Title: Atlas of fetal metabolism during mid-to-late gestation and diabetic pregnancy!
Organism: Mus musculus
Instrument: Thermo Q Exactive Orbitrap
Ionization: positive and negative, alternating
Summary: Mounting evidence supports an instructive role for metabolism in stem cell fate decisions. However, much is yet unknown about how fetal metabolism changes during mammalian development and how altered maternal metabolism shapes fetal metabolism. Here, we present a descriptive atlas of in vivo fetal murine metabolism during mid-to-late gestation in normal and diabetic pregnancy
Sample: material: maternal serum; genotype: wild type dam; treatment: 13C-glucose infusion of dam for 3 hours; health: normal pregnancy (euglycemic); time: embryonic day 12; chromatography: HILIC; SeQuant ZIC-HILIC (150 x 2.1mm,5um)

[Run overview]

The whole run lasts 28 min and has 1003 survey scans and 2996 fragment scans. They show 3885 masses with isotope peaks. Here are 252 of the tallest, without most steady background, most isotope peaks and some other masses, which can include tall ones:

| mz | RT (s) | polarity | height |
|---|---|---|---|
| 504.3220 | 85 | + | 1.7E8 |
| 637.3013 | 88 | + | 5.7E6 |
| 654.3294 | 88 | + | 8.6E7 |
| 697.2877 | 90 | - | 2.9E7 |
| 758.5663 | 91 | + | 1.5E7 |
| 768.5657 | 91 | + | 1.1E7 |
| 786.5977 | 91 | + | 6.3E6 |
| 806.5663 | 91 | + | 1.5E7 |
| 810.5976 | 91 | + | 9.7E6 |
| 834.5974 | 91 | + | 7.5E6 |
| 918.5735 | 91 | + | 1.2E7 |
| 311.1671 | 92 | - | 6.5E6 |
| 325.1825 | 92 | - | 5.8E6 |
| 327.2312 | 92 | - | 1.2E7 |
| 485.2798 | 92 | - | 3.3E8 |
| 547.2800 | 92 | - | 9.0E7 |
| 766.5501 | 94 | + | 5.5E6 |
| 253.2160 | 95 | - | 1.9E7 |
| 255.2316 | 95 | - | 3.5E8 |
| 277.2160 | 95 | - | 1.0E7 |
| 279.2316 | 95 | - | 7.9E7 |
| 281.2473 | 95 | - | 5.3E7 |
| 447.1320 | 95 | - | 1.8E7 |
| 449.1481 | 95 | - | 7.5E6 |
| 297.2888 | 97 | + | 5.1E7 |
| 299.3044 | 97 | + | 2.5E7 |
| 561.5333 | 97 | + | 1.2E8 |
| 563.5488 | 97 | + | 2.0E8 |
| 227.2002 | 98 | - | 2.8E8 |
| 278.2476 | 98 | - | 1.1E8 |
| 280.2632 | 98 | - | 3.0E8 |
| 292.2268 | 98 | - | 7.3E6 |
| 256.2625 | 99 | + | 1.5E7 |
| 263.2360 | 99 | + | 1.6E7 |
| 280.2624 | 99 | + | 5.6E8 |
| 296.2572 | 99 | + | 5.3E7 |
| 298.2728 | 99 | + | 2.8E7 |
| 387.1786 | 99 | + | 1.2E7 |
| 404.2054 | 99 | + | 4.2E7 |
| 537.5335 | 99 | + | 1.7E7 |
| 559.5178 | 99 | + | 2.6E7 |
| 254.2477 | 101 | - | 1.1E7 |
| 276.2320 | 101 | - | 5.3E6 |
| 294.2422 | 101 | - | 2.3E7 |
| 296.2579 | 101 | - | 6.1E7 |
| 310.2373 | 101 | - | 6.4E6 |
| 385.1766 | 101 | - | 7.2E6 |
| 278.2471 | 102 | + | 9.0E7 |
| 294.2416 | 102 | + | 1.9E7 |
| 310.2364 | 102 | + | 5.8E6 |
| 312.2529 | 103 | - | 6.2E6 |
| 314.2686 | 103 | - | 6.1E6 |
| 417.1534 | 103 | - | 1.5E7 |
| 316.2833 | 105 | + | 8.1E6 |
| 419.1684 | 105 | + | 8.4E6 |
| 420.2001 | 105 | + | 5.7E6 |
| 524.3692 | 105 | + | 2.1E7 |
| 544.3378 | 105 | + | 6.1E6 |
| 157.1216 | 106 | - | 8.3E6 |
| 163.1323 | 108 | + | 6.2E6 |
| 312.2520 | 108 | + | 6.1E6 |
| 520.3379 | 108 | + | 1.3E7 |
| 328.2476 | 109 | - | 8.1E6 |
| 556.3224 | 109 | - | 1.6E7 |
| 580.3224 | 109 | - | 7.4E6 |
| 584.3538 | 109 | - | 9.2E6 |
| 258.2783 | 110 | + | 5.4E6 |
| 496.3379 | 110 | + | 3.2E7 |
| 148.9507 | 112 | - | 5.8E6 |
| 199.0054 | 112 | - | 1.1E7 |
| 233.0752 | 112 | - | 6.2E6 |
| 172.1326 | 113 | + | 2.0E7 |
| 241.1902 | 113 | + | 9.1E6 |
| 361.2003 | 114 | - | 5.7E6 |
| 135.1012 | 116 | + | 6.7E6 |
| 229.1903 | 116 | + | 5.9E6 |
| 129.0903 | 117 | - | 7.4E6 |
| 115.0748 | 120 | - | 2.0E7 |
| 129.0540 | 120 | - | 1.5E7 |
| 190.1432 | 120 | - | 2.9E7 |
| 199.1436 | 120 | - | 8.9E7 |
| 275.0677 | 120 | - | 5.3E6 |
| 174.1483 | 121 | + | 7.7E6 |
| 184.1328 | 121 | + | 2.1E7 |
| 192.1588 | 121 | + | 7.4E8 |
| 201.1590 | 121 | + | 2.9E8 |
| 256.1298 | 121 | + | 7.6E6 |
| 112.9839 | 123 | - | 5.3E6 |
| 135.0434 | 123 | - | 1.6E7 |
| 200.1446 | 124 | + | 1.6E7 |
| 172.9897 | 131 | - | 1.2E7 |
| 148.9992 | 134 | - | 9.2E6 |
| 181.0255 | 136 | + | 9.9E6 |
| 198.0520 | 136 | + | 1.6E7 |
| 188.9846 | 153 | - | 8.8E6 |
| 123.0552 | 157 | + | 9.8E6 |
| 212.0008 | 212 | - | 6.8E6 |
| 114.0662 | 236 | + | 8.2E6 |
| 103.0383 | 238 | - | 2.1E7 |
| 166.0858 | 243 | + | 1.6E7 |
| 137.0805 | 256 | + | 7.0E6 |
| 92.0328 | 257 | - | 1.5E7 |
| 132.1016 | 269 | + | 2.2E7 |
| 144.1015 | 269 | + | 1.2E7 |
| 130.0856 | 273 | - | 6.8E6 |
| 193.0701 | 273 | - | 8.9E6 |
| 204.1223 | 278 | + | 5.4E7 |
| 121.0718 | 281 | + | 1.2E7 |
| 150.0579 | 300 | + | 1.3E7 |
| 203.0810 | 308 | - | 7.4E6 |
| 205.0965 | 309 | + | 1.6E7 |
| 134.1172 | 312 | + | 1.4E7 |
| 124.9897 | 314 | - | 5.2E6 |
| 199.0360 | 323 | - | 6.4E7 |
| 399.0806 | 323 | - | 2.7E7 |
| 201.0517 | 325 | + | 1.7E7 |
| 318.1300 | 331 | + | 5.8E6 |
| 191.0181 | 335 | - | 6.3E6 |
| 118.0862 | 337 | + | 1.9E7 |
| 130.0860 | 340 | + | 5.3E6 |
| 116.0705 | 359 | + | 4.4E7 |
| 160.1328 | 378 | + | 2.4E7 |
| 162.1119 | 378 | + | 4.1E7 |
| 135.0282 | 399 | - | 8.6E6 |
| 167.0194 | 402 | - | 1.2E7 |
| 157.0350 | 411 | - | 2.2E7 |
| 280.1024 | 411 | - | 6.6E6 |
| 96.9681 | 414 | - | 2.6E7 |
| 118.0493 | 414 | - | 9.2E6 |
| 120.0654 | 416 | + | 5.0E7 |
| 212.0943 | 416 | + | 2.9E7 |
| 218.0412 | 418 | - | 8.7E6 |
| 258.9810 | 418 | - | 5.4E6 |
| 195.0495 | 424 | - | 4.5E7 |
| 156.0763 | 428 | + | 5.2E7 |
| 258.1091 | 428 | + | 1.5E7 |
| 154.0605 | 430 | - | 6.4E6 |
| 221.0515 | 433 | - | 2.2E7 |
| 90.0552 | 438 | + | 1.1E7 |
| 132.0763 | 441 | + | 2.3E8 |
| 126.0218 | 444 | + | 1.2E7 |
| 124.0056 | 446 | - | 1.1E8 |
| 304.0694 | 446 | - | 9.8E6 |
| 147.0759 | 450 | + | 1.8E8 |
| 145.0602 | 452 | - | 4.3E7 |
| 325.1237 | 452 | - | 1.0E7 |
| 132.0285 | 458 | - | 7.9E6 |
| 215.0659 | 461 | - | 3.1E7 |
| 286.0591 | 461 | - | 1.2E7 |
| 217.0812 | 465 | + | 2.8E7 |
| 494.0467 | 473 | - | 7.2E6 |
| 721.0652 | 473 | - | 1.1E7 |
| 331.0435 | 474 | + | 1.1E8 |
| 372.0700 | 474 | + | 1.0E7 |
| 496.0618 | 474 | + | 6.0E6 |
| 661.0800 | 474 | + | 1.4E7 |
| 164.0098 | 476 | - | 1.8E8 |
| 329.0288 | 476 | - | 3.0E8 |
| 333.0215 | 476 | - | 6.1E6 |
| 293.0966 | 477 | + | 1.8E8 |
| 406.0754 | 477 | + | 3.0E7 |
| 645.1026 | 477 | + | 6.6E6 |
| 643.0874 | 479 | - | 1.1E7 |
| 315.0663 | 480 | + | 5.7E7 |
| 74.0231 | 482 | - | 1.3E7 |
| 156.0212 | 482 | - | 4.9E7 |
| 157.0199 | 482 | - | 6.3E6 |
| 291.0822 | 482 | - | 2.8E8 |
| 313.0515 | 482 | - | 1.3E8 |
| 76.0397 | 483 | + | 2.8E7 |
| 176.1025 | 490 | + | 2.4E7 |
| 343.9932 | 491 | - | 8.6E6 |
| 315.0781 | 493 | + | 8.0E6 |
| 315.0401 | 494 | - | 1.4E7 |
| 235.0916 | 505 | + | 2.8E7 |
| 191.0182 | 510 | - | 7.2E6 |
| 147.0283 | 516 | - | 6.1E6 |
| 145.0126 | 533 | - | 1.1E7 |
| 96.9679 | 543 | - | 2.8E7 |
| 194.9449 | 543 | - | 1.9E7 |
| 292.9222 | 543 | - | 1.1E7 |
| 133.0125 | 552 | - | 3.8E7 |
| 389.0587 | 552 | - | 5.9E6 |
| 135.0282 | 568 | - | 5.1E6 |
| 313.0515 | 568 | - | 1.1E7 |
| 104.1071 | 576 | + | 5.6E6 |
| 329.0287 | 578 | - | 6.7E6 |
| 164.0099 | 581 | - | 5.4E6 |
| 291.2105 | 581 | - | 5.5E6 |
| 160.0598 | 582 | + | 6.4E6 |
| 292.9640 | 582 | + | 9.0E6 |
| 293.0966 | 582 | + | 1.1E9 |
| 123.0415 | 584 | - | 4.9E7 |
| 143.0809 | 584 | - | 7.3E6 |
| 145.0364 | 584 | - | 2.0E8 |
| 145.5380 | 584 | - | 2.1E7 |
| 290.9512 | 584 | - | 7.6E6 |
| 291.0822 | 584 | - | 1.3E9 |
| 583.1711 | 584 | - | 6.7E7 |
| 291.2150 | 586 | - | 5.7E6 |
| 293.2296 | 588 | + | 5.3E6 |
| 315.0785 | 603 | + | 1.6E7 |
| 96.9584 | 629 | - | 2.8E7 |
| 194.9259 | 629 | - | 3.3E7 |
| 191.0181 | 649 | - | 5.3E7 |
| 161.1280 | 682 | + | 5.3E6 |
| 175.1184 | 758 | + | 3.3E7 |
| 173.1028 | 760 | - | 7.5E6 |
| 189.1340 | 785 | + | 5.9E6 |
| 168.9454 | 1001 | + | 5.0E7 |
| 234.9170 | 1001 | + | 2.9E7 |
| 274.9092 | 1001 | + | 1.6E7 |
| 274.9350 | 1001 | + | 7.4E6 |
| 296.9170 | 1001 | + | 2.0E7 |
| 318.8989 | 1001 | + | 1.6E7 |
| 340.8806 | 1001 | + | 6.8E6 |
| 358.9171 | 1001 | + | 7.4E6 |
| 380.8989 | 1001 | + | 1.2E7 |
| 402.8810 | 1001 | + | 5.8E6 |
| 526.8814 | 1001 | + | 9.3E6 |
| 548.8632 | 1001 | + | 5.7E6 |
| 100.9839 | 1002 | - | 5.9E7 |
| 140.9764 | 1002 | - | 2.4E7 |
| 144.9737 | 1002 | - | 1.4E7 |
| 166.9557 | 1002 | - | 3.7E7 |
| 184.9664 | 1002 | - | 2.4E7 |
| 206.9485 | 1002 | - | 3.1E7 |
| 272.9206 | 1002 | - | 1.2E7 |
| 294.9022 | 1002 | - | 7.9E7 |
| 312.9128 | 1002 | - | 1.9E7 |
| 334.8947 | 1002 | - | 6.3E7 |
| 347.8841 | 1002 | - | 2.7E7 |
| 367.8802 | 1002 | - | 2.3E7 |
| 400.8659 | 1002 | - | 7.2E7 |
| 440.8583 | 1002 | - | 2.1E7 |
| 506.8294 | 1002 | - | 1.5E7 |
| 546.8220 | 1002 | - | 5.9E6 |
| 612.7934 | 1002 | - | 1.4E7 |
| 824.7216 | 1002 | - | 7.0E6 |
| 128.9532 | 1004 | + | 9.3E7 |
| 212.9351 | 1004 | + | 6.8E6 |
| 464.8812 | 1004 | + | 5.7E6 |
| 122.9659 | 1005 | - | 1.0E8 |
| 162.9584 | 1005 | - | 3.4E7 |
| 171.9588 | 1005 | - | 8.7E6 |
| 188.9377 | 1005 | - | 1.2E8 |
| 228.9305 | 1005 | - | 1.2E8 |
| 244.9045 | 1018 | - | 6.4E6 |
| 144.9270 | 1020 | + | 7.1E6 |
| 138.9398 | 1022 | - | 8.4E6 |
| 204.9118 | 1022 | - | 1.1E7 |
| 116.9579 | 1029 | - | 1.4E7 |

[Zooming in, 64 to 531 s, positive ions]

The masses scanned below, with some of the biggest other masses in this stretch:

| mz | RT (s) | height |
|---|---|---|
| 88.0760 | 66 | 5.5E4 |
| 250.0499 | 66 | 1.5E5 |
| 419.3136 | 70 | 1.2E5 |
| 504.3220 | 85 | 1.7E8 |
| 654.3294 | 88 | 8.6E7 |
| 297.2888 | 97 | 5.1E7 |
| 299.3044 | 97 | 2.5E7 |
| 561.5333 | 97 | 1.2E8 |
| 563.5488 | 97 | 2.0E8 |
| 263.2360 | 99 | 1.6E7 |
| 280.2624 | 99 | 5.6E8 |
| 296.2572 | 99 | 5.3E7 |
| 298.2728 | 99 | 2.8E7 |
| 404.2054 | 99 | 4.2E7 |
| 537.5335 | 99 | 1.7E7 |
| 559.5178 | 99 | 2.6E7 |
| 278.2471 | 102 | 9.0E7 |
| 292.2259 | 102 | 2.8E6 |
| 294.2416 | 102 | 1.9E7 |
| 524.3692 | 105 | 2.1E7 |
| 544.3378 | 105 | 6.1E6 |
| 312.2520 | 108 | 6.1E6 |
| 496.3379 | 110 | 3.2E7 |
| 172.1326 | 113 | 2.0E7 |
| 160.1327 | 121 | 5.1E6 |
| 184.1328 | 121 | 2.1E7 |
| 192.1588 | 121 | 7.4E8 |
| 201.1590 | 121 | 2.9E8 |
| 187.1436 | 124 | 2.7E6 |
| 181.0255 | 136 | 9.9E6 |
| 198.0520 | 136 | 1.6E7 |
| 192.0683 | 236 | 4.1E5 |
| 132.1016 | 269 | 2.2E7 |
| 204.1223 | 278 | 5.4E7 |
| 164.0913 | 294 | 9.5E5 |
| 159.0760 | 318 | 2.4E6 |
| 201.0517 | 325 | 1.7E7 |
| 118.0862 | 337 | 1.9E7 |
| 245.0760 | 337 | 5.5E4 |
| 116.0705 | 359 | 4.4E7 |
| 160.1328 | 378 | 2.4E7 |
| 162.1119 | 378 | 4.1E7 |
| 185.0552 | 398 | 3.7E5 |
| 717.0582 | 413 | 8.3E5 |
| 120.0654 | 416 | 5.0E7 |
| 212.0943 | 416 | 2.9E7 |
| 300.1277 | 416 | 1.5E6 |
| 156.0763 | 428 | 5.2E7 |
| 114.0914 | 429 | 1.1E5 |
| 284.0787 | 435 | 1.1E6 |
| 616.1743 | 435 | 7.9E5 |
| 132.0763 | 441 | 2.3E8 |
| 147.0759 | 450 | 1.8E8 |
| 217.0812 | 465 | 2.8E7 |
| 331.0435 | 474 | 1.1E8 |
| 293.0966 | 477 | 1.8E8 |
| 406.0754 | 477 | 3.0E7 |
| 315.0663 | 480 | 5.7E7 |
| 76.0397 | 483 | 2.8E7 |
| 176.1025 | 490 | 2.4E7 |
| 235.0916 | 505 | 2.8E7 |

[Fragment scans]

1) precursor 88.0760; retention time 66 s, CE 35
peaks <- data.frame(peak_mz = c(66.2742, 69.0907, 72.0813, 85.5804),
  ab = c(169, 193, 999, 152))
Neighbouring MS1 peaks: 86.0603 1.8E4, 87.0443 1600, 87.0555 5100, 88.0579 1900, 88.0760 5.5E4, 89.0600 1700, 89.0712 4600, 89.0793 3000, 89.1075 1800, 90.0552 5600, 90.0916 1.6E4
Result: Best ion formula, uncertain: C4H10NO+. A better scan would help confirm this.

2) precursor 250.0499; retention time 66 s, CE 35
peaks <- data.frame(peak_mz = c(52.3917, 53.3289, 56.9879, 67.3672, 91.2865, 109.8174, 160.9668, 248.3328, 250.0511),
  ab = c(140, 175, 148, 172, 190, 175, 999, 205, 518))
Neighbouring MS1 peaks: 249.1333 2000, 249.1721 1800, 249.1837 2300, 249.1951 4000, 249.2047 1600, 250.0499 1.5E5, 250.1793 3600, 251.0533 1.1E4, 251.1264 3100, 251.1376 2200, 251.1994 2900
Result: Ion formula C7H17KNO4S+; adduct and structure open. This ion alone may not settle the call.

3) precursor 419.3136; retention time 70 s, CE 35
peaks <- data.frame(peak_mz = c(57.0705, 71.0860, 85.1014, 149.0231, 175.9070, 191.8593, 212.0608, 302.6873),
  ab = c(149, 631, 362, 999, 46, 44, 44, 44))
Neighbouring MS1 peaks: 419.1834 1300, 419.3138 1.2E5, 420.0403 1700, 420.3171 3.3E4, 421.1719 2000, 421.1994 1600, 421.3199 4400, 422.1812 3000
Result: Ion C26H43O4+, likely [M+H]+ of C26H42O4; structure open. Estimated probability 0.98. Likely class: Benzene and substituted derivatives.
Annotated peaks:
m/z 149.0231 C8H5O3+
m/z 85.1014 C6H13+
m/z 71.0860 C5H11+
m/z 57.0705 C4H9+

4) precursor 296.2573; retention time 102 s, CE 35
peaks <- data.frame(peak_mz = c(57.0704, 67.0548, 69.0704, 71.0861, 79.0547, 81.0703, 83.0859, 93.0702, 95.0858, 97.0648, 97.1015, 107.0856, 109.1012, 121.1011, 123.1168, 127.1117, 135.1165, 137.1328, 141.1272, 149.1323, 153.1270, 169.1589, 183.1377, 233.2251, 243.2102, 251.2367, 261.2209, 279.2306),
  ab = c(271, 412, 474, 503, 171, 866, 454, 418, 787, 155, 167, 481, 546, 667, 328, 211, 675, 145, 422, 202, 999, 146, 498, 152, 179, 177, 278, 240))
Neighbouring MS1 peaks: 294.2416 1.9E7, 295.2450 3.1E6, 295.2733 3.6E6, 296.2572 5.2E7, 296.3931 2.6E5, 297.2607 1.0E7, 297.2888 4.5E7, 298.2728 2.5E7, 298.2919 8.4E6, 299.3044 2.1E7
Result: Ion formula C18H34NO2+; adduct and structure open. Estimated probability 1.00.
Annotated peaks:
m/z 279.2306 C18H31O2+
m/z 261.2209 C18H29O+
m/z 251.2367 C17H31O+
m/z 243.2102 C18H27+
m/z 233.2251 C17H29+
m/z 183.1377 C11H19O2+
m/z 169.1589 C11H21O+
m/z 153.1270 C10H17O+
m/z 149.1323 C11H17+
m/z 141.1272 C9H17O+
m/z 137.1328 C10H17+
m/z 135.1165 C10H15+
m/z 127.1117 C8H15O+
m/z 123.1168 C9H15+
m/z 121.1011 C9H13+
m/z 109.1012 C8H13+
m/z 107.0856 C8H11+
m/z 97.1015 C7H13+
m/z 97.0648 C6H9O+
m/z 95.0858 C7H11+
m/z 93.0702 C7H9+
m/z 83.0859 C6H11+
m/z 81.0703 C6H9+
m/z 79.0547 C6H7+
m/z 71.0861 C5H11+
m/z 69.0704 C5H9+
m/z 67.0548 C5H7+
m/z 57.0704 C4H9+

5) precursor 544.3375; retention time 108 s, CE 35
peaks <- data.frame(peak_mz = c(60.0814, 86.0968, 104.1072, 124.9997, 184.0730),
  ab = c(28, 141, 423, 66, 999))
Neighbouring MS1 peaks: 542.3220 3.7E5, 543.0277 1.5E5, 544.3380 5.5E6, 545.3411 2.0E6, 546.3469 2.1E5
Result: lysophosphatidylcholine; LPC 20:4; C28H50NO7P; [M+H]+. The chain is known only by its carbons and double bonds.
Annotated peaks:
m/z 184.0730 C5H15NO4P+
m/z 124.9997 C2H6O4P+
m/z 104.1072 C5H14NO+
m/z 86.0968 C5H12N+

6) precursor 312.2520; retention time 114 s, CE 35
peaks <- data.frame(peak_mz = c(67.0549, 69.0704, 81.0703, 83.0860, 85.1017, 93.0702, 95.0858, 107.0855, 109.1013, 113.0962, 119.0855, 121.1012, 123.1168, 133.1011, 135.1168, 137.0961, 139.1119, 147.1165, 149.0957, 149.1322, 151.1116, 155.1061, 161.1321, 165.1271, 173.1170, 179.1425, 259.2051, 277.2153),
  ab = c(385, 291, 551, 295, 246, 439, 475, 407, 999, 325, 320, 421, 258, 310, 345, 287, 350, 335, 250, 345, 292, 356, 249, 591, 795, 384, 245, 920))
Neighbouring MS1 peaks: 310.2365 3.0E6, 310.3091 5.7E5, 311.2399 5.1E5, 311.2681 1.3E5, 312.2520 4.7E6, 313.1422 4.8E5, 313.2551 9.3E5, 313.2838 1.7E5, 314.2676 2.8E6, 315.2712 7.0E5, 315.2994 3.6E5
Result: Ion formula C18H34NO3+; adduct and structure open. Estimated probability 0.99.
Annotated peaks:
m/z 277.2153 C18H29O2+
m/z 259.2051 C18H27O+
m/z 179.1425 C12H19O+
m/z 173.1170 C9H17O3+
m/z 165.1271 C11H17O+
m/z 161.1321 C12H17+
m/z 155.1061 C9H15O2+
m/z 151.1116 C10H15O+
m/z 149.1322 C11H17+
m/z 149.0957 C10H13O+
m/z 147.1165 C11H15+
m/z 139.1119 C9H15O+
m/z 137.0961 C9H13O+
m/z 135.1168 C10H15+
m/z 133.1011 C10H13+
m/z 123.1168 C9H15+
m/z 121.1012 C9H13+
m/z 119.0855 C9H11+
m/z 113.0962 C7H13O+
m/z 109.1013 C8H13+
m/z 107.0855 C8H11+
m/z 95.0858 C7H11+
m/z 93.0702 C7H9+
m/z 85.1017 C6H13+
m/z 83.0860 C6H11+
m/z 81.0703 C6H9+
m/z 69.0704 C5H9+
m/z 67.0549 C5H7+

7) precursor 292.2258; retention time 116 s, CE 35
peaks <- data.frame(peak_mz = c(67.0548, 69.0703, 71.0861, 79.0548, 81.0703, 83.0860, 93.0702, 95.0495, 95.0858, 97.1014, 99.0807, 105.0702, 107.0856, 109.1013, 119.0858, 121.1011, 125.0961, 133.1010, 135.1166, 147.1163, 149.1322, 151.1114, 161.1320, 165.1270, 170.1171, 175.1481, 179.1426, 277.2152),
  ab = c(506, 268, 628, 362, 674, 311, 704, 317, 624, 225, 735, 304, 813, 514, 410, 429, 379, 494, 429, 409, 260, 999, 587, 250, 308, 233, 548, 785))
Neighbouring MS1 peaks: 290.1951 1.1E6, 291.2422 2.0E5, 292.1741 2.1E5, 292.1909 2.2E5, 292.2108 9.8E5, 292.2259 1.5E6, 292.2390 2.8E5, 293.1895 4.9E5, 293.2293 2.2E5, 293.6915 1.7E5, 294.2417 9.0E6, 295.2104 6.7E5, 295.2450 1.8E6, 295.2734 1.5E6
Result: Best ion formula, uncertain: C18H30NO2+. This spectrum alone may not be enough to confirm it. Estimated probability 0.78. The spectrum may be mixed.
Annotated peaks:
m/z 179.1426 C12H19O+
m/z 175.1481 C13H19+
m/z 170.1171 C9H16NO2+
m/z 165.1270 C11H17O+
m/z 161.1320 C12H17+
m/z 151.1114 C10H15O+
m/z 149.1322 C11H17+
m/z 147.1163 C11H15+
m/z 135.1166 C10H15+
m/z 133.1010 C10H13+
m/z 125.0961 C8H13O+
m/z 121.1011 C9H13+
m/z 119.0858 C9H11+
m/z 109.1013 C8H13+
m/z 107.0856 C8H11+
m/z 105.0702 C8H9+
m/z 99.0807 C6H11O+
m/z 97.1014 C7H13+
m/z 95.0858 C7H11+
m/z 95.0495 C6H7O+
m/z 93.0702 C7H9+
m/z 83.0860 C6H11+
m/z 81.0703 C6H9+
m/z 79.0548 C6H7+
m/z 71.0861 C5H11+
m/z 69.0703 C5H9+
m/z 67.0548 C5H7+

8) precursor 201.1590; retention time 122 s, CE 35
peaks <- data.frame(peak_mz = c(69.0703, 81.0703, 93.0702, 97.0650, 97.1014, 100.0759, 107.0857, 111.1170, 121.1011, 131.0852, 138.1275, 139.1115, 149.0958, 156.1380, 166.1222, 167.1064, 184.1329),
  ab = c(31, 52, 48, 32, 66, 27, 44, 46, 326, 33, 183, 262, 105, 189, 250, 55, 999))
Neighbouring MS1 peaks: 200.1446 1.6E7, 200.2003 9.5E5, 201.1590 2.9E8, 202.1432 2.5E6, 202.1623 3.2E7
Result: Ion formula C10H21N2O2+; adduct and structure open. Estimated probability 1.00. Likely class: Fatty Acyls.
Annotated peaks:
m/z 184.1329 C10H18NO2+
m/z 166.1222 C10H16NO+
m/z 156.1380 C9H18NO+
m/z 139.1115 C9H15O+
m/z 138.1275 C9H16N+
m/z 121.1011 C9H13+
m/z 111.1170 C8H15+
m/z 107.0857 C8H11+
m/z 97.1014 C7H13+
m/z 93.0702 C7H9+
m/z 81.0703 C6H9+

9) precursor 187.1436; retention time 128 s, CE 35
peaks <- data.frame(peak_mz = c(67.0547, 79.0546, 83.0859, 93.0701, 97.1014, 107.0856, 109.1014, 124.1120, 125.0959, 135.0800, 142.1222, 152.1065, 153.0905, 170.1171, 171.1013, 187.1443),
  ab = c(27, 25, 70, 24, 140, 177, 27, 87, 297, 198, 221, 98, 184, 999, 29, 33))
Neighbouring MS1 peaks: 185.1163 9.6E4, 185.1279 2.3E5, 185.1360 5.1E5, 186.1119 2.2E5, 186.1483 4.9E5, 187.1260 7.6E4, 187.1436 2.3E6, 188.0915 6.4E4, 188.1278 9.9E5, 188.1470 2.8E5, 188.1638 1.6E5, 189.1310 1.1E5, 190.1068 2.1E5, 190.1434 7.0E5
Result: Ion formula C9H19N2O2+; adduct and structure open. Estimated probability 1.00.
Ranked candidates for C9H18N2O2 [M+H]+:
nonanediamide, NC(=O)CCCCCCCC(N)=O 0.37
not listed 0.63
Annotated peaks:
m/z 187.1443 C9H19N2O2+ precursor
m/z 170.1171 C9H16NO2+
m/z 152.1065 C9H14NO+
m/z 142.1222 C8H16NO+
m/z 125.0959 C8H13O+
m/z 124.1120 C8H14N+
m/z 107.0856 C8H11+
m/z 97.1014 C7H13+
m/z 83.0859 C6H11+

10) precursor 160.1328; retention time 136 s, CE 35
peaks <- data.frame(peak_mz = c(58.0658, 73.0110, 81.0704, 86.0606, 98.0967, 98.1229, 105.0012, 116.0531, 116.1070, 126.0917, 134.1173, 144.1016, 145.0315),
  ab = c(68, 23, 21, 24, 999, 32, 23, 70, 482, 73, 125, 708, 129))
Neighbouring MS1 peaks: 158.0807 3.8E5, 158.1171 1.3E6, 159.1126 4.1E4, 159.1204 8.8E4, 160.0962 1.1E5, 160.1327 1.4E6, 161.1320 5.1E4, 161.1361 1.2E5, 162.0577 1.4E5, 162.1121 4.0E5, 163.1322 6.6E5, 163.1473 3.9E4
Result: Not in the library, but it fragments like a known compound (CCCCNC(CO)C(=O)O) offset by -1.9793 = +CH2 -O. Likely C8H17NO2, observed as [M+H]+. The scaffold is a hypothesis.
Annotated peaks:
m/z 144.1016 C7H14NO2+
m/z 126.0917 C7H12NO+
m/z 116.1070 C6H14NO+
m/z 98.0967 C6H12N+
m/z 86.0606 C4H8NO+
m/z 58.0658 C3H8N+

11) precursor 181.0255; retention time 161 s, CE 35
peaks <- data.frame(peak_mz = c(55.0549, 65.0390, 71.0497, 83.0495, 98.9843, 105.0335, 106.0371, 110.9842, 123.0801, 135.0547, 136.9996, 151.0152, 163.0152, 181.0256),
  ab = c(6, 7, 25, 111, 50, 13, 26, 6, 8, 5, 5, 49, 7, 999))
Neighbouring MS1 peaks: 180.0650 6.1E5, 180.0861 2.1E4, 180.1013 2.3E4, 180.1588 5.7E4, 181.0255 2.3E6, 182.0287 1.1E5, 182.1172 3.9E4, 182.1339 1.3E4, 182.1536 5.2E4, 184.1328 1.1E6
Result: Ion formula C5H10O5P+; adduct and structure open. Estimated probability 0.96.
Ranked candidates for C5H9O5P [M+H]+:
O=P12OCC(CO)(CO1)CO2 0.31
O=P1(O)OCC2(COC2)CO1 (in silico) 0.06
not listed 0.63
Annotated peaks:
m/z 181.0256 C5H10O5P+ precursor
m/z 163.0152 C5H8O4P+
m/z 151.0152 C4H8O4P+
m/z 136.9996 C3H6O4P+
m/z 110.9842 CH4O4P+
m/z 98.9843 H4O4P+
m/z 83.0495 C5H7O+
m/z 71.0497 C4H7O+
m/z 65.0390 C5H5+
m/z 55.0549 C4H7+

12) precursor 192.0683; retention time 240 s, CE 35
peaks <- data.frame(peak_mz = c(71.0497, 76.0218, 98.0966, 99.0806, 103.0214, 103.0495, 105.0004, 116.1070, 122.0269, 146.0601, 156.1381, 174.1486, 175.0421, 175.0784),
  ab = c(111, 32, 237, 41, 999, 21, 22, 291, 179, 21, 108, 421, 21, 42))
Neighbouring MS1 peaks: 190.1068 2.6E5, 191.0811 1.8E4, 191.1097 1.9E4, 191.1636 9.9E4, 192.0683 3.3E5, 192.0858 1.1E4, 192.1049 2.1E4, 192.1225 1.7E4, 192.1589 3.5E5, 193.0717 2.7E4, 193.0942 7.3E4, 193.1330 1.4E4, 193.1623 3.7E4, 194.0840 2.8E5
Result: Ion C7H14NO3S+, likely [M+H]+ of C7H13NO3S; structure open. Estimated probability 0.99. Likely class: Carboxylic acids and derivatives.
Ranked candidates for C7H13NO3S [M+H]+:
CC(=O)CCSCC(N)C(=O)O (in silico) 0.18
2-amino-3-(4-oxobutan-2-ylsulfanyl)propanoic acid, CC(CC=O)SCC(N)C(=O)O 0.07
not listed 0.75
Annotated peaks:
m/z 122.0269 C3H8NO2S+
m/z 116.1070 C6H14NO+
m/z 103.0214 C4H7OS+
m/z 99.0806 C6H11O+
m/z 98.0966 C6H12N+
m/z 71.0497 C4H7O+

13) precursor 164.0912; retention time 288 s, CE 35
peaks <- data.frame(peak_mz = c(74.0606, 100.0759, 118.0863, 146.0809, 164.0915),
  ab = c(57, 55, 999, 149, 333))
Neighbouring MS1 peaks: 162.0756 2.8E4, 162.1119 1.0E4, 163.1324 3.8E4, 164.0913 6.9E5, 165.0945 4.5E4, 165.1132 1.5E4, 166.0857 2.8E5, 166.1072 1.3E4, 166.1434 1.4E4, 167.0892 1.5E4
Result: Bicine, C6H13NO4, [M+H]+, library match (level 2). SMILES O=C(O)CN(CCO)CCO. Compound class: Organic acids and derivatives > Carboxylic acids and derivatives.
Annotated peaks:
m/z 164.0915 C6H14NO4+ precursor
m/z 146.0809 C6H12NO3+
m/z 118.0863 C5H12NO2+
m/z 100.0759 C5H10NO+
m/z 74.0606 C3H8NO+

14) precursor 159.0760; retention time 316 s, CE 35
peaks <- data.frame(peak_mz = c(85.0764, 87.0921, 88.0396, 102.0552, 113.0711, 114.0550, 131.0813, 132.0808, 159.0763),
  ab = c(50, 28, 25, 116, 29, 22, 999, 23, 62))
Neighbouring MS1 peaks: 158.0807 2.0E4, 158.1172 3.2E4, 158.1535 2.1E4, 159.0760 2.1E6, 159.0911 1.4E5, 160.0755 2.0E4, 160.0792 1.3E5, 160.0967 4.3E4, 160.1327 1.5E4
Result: Ion formula C6H11N2O3+; adduct and structure open. Estimated probability 0.94. Likely class: Carboxylic acids and derivatives.
Ranked candidates for C6H10N2O3 [M+H]+:
5-methyl-6-oxopiperazine-2-carboxylic acid, CC1NCC(C(=O)O)NC1=O 0.12
4-methyl-6-oxopiperazine-2-carboxylic acid, CN1CC(=O)NC(C(=O)O)C1 0.06
CC1NC(C(=O)O)CNC1=O (in silico) 0.05
not listed 0.77
Annotated peaks:
m/z 159.0763 C6H11N2O3+ precursor
m/z 131.0813 C5H11N2O2+
m/z 102.0552 C4H8NO2+
m/z 85.0764 C4H9N2+

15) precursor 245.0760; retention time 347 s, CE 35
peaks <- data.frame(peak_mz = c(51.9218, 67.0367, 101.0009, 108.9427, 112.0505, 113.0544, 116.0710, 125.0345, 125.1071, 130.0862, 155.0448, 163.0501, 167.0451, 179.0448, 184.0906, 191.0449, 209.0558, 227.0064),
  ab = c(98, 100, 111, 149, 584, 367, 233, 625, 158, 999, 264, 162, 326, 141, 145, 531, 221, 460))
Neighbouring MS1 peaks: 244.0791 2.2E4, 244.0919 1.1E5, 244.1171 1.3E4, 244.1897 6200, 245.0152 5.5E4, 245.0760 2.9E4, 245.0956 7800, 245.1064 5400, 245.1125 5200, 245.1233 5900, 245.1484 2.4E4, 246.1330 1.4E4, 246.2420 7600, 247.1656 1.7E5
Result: Ion formula C9H13N2O6+; adduct and structure open. Estimated probability 0.98. Likely class: Nucleoside and nucleotide analogues.
Annotated peaks:
m/z 209.0558 C9H9N2O4+
m/z 191.0449 C9H7N2O3+
m/z 179.0448 C8H7N2O3+
m/z 167.0451 C7H7N2O3+
m/z 163.0501 C8H7N2O2+
m/z 155.0448 C6H7N2O3+
m/z 130.0862 C6H12NO2+
m/z 125.0345 C5H5N2O2+
m/z 116.0710 C5H10NO2+

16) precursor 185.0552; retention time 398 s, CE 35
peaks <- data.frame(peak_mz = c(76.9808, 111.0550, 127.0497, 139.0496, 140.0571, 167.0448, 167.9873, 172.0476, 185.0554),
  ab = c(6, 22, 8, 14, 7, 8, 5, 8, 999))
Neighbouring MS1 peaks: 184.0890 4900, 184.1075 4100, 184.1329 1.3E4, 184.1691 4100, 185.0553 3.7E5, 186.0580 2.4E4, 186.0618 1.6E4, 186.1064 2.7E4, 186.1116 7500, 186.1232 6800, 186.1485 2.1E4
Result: Ion formula C7H9N2O4+; adduct and structure open. Estimated probability 0.98. Likely class: Carboxylic acids and derivatives.
Annotated peaks:
m/z 185.0554 C7H9N2O4+ precursor
m/z 172.0476 C6H8N2O4+•
m/z 167.0448 C7H7N2O3+
m/z 140.0571 C6H8N2O2+•
m/z 139.0496 C6H7N2O2+
m/z 127.0497 C5H7N2O2+
m/z 111.0550 C5H7N2O+

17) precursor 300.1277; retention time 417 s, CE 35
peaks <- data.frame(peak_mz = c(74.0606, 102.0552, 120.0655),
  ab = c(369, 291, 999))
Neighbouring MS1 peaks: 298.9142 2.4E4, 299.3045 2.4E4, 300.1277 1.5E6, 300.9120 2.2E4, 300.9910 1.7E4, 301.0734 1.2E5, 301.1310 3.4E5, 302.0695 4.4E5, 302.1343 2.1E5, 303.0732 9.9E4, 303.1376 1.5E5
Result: Ion formula C10H22NO9+; adduct and structure open. This ion alone may not settle the call. Estimated probability 0.92.
Annotated peaks:
m/z 120.0655 C4H10NO3+
m/z 102.0552 C4H8NO2+
m/z 74.0606 C3H8NO+

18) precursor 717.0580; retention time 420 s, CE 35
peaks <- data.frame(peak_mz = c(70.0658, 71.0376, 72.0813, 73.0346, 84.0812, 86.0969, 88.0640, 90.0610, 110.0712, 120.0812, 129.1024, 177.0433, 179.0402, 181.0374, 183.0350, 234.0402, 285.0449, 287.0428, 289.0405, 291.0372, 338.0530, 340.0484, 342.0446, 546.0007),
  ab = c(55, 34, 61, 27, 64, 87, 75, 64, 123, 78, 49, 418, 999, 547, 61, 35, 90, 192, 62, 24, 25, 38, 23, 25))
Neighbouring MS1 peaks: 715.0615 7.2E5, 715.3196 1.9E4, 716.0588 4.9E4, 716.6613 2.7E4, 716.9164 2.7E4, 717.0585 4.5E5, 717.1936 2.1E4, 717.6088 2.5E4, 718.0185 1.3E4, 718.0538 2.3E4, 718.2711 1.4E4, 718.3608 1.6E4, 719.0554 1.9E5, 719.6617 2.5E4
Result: Fragments with one fitting formula: 120.0812 C8H10N+, 86.0969 C5H12N+, 84.0812 C5H10N+, 72.0813 C4H10N+, 70.0658 C4H8N+. No confident formula. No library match.

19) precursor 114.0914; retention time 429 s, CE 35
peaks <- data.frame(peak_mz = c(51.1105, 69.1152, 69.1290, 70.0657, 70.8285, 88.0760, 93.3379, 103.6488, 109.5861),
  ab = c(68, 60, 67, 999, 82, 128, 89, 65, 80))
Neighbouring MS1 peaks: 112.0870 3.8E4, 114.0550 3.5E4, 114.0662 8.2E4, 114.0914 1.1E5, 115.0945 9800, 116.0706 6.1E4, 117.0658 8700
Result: Ion C6H12NO+, likely [M+H]+ of C6H11NO; structure open. Estimated probability 0.86. The spectrum may be mixed.
Ranked candidates for C6H13NO2 [M+H-H2O]+:
4-(2-Hydroxyethyl)morpholine, OCCN1CCOCC1 0.16
not listed 0.84
Annotated peaks:
m/z 88.0760 C4H10NO+
m/z 70.0657 C4H8N+

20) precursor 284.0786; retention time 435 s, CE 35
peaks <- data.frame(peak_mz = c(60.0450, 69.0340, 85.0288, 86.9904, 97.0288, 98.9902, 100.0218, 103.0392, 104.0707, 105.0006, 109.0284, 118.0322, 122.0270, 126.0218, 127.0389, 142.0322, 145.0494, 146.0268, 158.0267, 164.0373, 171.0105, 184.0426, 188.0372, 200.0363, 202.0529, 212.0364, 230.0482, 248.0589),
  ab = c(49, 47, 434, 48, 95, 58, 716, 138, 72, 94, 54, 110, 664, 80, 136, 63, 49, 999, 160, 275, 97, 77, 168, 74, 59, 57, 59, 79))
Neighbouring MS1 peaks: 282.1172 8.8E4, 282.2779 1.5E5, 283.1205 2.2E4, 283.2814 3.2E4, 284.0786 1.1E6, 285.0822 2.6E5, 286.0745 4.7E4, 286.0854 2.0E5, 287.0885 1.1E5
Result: Ion C9H18NO7S+, likely [M+H]+ of C9H17NO7S; structure open. Estimated probability 0.96.
Ranked candidates for C9H17NO7S [M+H]+:
O=C(O)C1CSC(C(O)C(O)C(O)C(O)CO)N1 0.16
O=C(O)C(CS)NC1OC(CO)C(O)C(O)C1O 0.04
O=CC(NC(CS)C(=O)O)C(O)C(O)C(O)CO 0.04
not listed 0.76
Annotated peaks:
m/z 248.0589 C9H14NO5S+
m/z 230.0482 C9H12NO4S+
m/z 212.0364 C9H10NO3S+
m/z 202.0529 C8H12NO3S+
m/z 200.0363 C8H10NO3S+
m/z 188.0372 C7H10NO3S+
m/z 184.0426 C8H10NO2S+
m/z 171.0105 C7H7O3S+
m/z 164.0373 C5H10NO3S+
m/z 158.0267 C6H8NO2S+
m/z 146.0268 C5H8NO2S+
m/z 145.0494 C6H9O4+
m/z 142.0322 C6H8NOS+
m/z 127.0389 C6H7O3+
m/z 126.0218 C2H8NO3S+
m/z 122.0270 C3H8NO2S+
m/z 118.0322 C4H8NOS+
m/z 109.0284 C6H5O2+
m/z 105.0006 C3H5O2S+
m/z 104.0707 C4H10NO2+
m/z 103.0392 C4H7O3+
m/z 100.0218 C4H6NS+
m/z 98.9902 C4H3OS+
m/z 97.0288 C5H5O2+
m/z 86.9904 C3H3OS+
m/z 85.0288 C4H5O2+
m/z 69.0340 C4H5O+
m/z 60.0450 C2H6NO+

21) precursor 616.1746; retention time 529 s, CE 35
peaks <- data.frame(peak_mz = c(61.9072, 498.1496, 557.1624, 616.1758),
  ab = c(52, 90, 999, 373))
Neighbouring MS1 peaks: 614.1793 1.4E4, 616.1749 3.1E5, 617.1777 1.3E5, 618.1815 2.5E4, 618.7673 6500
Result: Ranked ion formulas (unconfirmed): C28H30N3O13+, score 0.15. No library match.

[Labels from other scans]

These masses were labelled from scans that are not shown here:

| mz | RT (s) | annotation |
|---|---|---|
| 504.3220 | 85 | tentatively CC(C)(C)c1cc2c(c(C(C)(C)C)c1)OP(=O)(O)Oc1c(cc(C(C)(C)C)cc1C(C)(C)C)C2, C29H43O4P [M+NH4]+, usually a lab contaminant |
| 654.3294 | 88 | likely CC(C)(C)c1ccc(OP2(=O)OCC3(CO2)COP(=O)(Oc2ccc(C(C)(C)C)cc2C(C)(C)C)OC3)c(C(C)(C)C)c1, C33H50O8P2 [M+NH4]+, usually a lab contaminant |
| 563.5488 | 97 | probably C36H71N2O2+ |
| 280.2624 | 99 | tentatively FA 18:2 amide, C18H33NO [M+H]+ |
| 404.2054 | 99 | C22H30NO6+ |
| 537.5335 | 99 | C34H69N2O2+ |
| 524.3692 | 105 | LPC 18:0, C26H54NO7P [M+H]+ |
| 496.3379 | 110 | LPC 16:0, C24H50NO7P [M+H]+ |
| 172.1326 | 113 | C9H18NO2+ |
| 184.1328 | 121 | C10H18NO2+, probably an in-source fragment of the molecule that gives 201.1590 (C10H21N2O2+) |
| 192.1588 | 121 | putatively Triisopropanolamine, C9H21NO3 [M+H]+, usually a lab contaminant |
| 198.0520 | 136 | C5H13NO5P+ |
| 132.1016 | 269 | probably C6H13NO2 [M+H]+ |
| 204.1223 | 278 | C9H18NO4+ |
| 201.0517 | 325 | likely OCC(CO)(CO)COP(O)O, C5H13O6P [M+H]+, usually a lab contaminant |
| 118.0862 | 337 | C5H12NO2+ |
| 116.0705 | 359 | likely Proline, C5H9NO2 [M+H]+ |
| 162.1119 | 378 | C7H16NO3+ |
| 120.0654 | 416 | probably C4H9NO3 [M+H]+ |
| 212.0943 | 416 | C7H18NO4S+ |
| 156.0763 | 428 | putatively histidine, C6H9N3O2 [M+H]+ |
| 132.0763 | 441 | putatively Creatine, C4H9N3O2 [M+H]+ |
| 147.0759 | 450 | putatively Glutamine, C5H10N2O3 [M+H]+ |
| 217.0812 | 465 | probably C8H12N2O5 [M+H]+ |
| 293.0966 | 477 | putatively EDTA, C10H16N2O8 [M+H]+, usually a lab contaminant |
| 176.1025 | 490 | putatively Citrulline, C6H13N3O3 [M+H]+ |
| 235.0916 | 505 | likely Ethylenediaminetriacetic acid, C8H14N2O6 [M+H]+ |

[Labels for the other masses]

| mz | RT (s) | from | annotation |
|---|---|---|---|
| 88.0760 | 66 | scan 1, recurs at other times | tentatively C4H10NO+ (perhaps background, or a peak's tail) |
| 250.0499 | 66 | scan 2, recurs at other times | probably C7H17KNO4S+ (perhaps background, or a peak's tail) |
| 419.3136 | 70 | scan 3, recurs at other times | probably C26H42O4 [M+H]+ (perhaps background, or a peak's tail) |
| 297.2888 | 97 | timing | probably [M+NH4]+ of the molecule that gives 280.2624 (tentatively FA 18:2 amide) |
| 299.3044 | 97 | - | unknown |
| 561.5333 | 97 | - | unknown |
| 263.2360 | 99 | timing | probably [M+H-NH3]+ of the molecule that gives 280.2624 (tentatively FA 18:2 amide) |
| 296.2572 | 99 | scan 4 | C18H34NO2+ |
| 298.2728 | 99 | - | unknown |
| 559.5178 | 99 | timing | probably [2M+H]+ of the molecule that gives 280.2624 (tentatively FA 18:2 amide) |
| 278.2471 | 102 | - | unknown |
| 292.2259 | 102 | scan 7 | tentatively C18H30NO2+ (the spectrum may be mixed) |
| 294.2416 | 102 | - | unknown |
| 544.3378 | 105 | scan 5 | LPC 20:4, C28H50NO7P [M+H]+ |
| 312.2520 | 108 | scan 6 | C18H34NO3+ |
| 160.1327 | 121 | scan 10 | probably C8H17NO2 [M+H]+ |
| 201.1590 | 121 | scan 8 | C10H21N2O2+ |
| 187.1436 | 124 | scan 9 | C9H19N2O2+ |
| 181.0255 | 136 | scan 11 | C5H10O5P+ |
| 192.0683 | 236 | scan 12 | probably C7H13NO3S [M+H]+ |
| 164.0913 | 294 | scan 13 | putatively Bicine, C6H13NO4 [M+H]+, usually a lab contaminant |
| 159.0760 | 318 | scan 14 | C6H11N2O3+ |
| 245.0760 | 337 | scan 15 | C9H13N2O6+ |
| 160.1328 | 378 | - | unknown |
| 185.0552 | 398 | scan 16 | C7H9N2O4+ |
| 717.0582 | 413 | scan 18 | unknown |
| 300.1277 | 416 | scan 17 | probably C10H22NO9+ |
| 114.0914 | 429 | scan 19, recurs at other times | probably C6H11NO [M+H]+ (the spectrum may be mixed) (perhaps background, or a peak's tail) |
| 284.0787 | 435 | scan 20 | probably C9H17NO7S [M+H]+ |
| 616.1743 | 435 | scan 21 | unknown |
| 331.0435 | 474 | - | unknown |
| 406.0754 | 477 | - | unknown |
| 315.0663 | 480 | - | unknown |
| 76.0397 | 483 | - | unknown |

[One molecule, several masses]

- At 99 s, 4 masses probably come from one molecule, tentatively FA 18:2 amide (C18H33NO): 280.2624 [M+H]+, 297.2888 [M+NH4]+, 559.5178 [2M+H]+ and 263.2360 [M+H-NH3]+.